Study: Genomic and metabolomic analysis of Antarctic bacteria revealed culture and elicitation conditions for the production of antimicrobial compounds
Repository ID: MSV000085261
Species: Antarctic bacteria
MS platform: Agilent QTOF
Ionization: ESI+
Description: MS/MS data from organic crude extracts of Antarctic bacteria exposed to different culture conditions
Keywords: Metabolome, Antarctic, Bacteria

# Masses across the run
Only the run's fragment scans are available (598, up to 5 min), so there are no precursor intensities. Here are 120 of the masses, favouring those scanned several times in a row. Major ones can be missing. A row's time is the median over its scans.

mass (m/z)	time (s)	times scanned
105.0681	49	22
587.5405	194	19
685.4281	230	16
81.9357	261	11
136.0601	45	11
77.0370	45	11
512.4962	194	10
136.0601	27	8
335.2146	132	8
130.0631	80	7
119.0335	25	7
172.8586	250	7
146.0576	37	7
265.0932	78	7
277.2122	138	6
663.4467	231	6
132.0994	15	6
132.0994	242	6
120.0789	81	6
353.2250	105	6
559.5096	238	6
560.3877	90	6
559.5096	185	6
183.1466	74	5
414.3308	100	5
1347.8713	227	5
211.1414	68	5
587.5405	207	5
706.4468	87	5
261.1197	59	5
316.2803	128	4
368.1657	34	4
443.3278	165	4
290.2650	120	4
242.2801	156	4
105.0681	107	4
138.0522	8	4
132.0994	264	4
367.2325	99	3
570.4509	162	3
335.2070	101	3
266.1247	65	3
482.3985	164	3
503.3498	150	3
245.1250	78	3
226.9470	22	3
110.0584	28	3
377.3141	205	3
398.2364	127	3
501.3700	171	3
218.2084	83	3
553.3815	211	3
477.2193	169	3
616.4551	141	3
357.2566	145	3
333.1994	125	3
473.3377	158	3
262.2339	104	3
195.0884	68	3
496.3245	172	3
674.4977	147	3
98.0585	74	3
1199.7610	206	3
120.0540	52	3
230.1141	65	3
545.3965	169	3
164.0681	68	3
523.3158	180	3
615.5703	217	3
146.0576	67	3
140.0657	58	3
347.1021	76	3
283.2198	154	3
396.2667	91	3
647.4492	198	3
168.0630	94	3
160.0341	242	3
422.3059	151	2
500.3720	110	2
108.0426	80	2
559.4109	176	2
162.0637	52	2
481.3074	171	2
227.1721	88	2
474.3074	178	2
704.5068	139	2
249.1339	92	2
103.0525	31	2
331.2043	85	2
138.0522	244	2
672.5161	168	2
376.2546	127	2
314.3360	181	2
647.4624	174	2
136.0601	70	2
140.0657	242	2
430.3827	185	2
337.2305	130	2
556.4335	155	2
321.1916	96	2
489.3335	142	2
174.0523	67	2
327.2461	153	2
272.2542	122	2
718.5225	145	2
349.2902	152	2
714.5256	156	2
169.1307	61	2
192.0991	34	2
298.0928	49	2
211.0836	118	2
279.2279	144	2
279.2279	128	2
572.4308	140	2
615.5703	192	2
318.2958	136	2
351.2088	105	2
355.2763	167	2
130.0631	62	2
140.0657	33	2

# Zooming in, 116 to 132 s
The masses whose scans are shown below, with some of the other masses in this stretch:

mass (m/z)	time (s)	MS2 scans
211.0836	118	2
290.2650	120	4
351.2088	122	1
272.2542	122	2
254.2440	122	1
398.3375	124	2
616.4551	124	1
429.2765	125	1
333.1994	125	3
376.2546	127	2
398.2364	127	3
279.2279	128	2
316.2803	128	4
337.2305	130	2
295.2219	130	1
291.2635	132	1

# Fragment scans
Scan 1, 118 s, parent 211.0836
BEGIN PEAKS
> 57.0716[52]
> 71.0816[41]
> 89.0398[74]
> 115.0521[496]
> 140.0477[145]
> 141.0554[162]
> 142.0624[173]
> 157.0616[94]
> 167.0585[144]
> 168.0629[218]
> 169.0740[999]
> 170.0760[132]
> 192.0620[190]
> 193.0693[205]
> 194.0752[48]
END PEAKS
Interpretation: Mass differences fit C2H2O to 169.0740. Tentatively 1-acetyl beta carboline, CC(=O)c1nccc2c1[nH]c1ccccc12 or a related isomer (C13H10N2O, [M+H]+). This scan alone may not settle the call. (p = 0.53).
Chance of each structure for C13H10N2O [M+H]+: 1-acetyl beta carboline, CC(=O)c1nccc2c1[nH]c1ccccc12 (43%) | 1-(1H-perimidin-2-yl)ethanone, CC(=O)C1=Nc2cccc3cccc(c23)N1 (5%) | 1-(9H-pyrido[3,4-b]indol-4-yl)ethanone, CC(=O)c1cncc2[nH]c3ccccc3c12 (3%) | other (49%)

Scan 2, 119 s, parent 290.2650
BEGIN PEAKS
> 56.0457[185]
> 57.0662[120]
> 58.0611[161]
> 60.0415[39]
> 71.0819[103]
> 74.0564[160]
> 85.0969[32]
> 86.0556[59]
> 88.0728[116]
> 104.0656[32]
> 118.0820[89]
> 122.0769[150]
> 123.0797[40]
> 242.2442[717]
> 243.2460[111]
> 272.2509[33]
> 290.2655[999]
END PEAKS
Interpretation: Tentative composition C16H36NO3+. This scan alone may not settle the call. Some main peaks are unassigned, so the spectrum may be mixed.

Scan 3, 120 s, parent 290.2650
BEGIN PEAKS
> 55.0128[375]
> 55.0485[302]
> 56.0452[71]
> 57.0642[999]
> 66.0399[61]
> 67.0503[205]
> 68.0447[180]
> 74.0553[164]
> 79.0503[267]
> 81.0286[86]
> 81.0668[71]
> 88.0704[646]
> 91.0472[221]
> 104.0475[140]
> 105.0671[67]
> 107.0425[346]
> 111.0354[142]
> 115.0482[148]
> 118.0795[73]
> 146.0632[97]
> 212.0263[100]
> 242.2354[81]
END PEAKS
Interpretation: Tentative composition C16H36NO3+. This scan alone may not settle the call. Some main peaks are unassigned, so the spectrum may be mixed.

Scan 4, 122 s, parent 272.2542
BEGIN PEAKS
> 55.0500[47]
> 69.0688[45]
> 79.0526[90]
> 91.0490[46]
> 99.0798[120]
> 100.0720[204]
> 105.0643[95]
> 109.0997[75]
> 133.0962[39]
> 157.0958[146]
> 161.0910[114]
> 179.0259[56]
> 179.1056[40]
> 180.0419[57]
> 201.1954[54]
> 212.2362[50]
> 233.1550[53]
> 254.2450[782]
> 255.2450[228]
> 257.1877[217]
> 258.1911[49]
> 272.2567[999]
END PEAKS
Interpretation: Mass differences fit H2O to 254.2450. Small ions: 69.0688 C5H9+.

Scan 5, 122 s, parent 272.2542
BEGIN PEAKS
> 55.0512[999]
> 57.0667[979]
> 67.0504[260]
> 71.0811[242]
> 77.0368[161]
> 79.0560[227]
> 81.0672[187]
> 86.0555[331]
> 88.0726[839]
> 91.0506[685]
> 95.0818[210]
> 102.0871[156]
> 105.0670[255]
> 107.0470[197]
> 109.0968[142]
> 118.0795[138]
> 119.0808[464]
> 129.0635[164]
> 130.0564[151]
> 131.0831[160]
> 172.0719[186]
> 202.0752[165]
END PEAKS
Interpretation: Unknown.

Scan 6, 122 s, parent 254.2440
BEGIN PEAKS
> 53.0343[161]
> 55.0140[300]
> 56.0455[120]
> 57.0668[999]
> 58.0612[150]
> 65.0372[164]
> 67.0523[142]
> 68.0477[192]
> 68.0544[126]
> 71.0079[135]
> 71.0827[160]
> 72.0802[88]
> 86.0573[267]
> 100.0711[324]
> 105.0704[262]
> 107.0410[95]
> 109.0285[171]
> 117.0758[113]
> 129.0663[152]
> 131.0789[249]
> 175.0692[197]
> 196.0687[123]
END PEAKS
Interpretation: Ion formula C16H32NO+; adduct and structure open. This scan alone may not settle the call. Some main peaks are unassigned, so the spectrum may be mixed.

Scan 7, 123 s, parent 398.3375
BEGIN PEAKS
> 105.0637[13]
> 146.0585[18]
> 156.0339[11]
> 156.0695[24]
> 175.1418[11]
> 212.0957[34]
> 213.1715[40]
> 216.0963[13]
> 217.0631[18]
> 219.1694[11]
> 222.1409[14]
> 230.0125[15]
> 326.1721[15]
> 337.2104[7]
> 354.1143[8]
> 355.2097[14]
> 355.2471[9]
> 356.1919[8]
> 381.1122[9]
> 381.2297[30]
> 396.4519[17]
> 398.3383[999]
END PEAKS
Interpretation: Ion formula C27H44NO+; adduct and structure open. This scan alone may not settle the call.

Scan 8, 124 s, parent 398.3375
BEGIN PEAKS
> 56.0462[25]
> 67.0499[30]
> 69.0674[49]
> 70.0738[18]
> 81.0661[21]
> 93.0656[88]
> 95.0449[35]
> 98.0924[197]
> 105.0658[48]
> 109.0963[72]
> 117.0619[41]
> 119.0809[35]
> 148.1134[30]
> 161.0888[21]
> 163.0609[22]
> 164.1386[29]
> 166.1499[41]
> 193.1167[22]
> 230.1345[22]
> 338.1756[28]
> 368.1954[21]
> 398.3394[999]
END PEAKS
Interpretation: Ion formula C27H44NO+; adduct and structure open. This scan alone may not settle the call.

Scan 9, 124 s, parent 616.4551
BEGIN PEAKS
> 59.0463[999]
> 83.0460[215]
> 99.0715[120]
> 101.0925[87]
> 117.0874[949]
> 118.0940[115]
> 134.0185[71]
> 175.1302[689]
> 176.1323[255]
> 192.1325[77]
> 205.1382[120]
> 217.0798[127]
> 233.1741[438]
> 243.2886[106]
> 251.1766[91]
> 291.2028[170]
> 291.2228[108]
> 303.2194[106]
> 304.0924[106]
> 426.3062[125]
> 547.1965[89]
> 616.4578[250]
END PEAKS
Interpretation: Tentative composition C30H66NO11+. This scan alone may not settle the call. Some main peaks are unassigned, so the spectrum may be mixed.

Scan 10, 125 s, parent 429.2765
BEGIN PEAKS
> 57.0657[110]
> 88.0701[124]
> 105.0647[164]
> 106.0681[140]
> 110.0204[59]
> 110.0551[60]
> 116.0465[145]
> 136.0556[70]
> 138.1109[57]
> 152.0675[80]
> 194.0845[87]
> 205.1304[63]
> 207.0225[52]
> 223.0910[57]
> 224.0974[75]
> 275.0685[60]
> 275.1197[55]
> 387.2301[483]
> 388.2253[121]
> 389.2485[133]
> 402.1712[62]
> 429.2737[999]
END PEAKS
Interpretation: Mass differences fit C3H6 to 387.2301.

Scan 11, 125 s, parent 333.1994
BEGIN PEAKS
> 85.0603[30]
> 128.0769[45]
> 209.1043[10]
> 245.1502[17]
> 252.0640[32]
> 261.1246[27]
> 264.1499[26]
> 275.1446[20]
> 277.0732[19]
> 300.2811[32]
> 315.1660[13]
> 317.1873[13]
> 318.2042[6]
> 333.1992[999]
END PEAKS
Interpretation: Tentative composition C18H30NaO4+. Another ion of the same compound would help confirm this.

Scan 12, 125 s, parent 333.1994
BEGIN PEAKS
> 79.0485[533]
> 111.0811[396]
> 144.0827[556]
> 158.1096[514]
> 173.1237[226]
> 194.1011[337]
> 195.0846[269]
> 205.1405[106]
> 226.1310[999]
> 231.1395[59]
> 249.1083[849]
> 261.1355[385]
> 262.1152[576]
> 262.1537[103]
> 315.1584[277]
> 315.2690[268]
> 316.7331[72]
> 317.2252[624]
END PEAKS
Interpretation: Tentative composition C18H30NaO4+. Another ion of the same compound would help confirm this.

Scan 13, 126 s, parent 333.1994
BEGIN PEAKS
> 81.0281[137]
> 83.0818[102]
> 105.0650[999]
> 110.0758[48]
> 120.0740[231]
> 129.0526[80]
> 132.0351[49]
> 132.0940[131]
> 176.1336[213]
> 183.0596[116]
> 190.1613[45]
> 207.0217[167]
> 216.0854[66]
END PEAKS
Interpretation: Tentative composition C18H30NaO4+. Another ion of the same compound would help confirm this. Some main peaks are unassigned, so the spectrum may be mixed.

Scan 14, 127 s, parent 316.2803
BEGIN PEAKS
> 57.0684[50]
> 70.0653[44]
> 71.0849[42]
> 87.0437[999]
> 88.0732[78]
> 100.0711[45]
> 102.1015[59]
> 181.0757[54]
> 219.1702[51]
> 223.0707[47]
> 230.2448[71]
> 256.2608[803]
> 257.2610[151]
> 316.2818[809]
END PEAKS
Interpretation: Mass differences fit C2H4O2 to 256.2608. Tentatively 2-[dodecyl(2-hydroxyethyl)amino]ethyl acetate, CCCCCCCCCCCCN(CCO)CCOC(C)=O or a related isomer (C18H37NO3, [M+H]+). (p = 0.56)

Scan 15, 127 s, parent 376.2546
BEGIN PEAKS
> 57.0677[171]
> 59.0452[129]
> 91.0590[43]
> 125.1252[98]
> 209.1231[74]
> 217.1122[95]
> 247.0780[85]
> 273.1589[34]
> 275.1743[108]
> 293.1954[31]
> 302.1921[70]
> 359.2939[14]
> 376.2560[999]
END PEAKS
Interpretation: Tentative composition C21H34N3O3+. This scan alone may not settle the call.

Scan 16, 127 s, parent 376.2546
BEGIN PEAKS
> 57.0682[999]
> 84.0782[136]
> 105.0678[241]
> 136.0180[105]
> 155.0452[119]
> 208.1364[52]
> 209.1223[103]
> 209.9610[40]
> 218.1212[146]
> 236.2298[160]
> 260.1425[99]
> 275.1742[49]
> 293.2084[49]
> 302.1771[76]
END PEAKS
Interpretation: Tentatively CC(C)(C)C(=O)Nc1cc(NC(=O)C(C)(C)C)cc(NC(=O)C(C)(C)C)c1 (C21H33N3O3, [M+H]+). This scan alone may not settle the call. (p = 0.59).
Chance of each structure for C21H33N3O3 [M+H]+: CC(C)(C)C(=O)Nc1cc(NC(=O)C(C)(C)C)cc(NC(=O)C(C)(C)C)c1 (59%) | other (41%)

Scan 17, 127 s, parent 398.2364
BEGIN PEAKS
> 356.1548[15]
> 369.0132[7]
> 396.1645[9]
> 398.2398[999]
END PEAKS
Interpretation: Elutes with scan 16, and the two masses fit one molecule, C21H33N3O3, as [M+H]+ there and [M+Na]+ here. The ion is then C21H33N3NaO3+.

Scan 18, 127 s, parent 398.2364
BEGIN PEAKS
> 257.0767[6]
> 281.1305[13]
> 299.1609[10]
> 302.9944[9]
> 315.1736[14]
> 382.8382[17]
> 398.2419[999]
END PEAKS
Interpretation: Elutes with scan 16, and the two masses fit one molecule, C21H33N3O3, as [M+H]+ there and [M+Na]+ here. That would make the ion C21H33N3NaO3+.

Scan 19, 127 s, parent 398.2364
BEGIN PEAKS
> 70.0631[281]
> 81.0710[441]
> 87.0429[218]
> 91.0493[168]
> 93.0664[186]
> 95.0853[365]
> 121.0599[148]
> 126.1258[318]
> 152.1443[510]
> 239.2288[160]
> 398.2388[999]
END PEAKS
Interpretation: Appears at about the same time as scan 16, and together they fit one molecule, C21H33N3O3, as [M+H]+ there and [M+Na]+ here. Tentatively CC(C)(C)C(=O)Nc1cc(NC(=O)C(C)(C)C)cc(NC(=O)C(C)(C)C)c1 (C21H33N3O3, [M+Na]+). Another ion of the same compound would help confirm this. (p = 0.58)

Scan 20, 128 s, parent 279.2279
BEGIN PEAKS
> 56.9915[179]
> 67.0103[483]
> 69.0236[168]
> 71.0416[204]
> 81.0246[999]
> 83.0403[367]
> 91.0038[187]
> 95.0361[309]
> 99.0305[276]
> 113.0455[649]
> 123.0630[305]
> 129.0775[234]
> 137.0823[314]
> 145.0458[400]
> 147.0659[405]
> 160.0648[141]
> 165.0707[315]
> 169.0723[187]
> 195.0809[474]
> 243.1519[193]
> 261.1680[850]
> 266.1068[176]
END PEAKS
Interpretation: Tentative composition C18H31O2+. This scan alone may not settle the call. Some main peaks are unassigned, so the spectrum may be mixed.

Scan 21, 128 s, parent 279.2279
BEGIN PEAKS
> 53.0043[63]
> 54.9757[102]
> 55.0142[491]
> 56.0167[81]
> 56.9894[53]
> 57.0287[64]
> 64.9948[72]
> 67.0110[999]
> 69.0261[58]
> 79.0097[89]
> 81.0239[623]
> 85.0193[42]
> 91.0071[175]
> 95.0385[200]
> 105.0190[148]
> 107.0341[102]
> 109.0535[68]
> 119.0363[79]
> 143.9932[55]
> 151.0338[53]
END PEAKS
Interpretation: Tentative composition C18H31O2+. This scan alone may not settle the call. Some main peaks are unassigned, so the spectrum may be mixed.

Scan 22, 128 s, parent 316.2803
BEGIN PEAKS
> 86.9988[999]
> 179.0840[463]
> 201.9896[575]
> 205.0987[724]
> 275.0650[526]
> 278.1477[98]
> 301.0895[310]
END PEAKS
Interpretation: Ion formula C18H38NO3+; adduct and structure open. This scan alone may not settle the call.

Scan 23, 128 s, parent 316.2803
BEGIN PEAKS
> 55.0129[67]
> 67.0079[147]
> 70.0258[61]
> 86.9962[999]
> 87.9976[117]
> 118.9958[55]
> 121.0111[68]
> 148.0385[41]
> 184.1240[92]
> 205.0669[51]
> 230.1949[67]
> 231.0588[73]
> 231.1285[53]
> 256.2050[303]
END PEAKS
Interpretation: Ion formula C18H38NO3+; adduct and structure open. This scan alone may not settle the call.

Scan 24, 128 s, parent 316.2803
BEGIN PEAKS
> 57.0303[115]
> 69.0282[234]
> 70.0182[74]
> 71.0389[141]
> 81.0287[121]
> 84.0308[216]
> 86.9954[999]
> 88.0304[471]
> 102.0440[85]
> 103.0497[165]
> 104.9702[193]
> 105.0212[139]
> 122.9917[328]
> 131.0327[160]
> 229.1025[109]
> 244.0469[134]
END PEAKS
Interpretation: Ion formula C18H38NO3+; adduct and structure open. This scan alone may not settle the call. Some main peaks are unassigned, so the spectrum may be mixed.

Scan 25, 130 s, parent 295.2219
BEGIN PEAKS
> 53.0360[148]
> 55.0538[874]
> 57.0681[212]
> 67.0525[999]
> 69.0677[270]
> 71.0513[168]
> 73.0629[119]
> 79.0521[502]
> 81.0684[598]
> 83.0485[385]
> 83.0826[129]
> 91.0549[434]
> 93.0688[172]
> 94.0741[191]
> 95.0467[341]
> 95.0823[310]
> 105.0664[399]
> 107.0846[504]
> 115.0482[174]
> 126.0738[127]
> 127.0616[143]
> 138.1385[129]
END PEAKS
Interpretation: Small ions: 57.0681 C4H9+, 55.0538 C4H7+.

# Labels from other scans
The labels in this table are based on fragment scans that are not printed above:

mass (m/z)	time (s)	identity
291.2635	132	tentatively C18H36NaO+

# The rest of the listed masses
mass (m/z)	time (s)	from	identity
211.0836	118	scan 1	tentatively 1-acetyl beta carboline or an isomer, C13H10N2O [M+H]+
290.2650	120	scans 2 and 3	tentatively C16H36NO3+ (the spectrum may be mixed)
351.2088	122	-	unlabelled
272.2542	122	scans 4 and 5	unlabelled
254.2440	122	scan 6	probably C16H32NO+ (the spectrum may be mixed)
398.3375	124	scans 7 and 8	probably C27H44NO+
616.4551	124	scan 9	tentatively C30H66NO11+ (the spectrum may be mixed)
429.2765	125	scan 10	unlabelled
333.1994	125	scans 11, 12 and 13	tentatively C18H30NaO4+
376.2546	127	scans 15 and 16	tentatively CC(C)(C)C(=O)Nc1cc(NC(=O)C(C)(C)C)cc(NC(=O)C(C)(C)C)c1, C21H33N3O3 [M+H]+, usually a lab contaminant
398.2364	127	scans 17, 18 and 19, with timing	probably [M+Na]+ of the molecule that gives 376.2546 (C21H33N3O3), usually a lab contaminant
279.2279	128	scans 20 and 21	tentatively C18H31O2+ (the spectrum may be mixed)
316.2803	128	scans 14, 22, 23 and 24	tentatively 2-[dodecyl(2-hydroxyethyl)amino]ethyl acetate or an isomer, C18H37NO3 [M+H]+, usually a lab contaminant
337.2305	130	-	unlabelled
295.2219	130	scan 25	unlabelled

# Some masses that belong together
- At 127 s, 2 masses probably come from one molecule, tentatively CC(C)(C)C(=O)Nc1cc(NC(=O)C(C)(C)C)cc(NC(=O)C(C)(C)C)c1 (C21H33N3O3), usually a lab contaminant: 376.2546 [M+H]+ and 398.2364 [M+Na]+.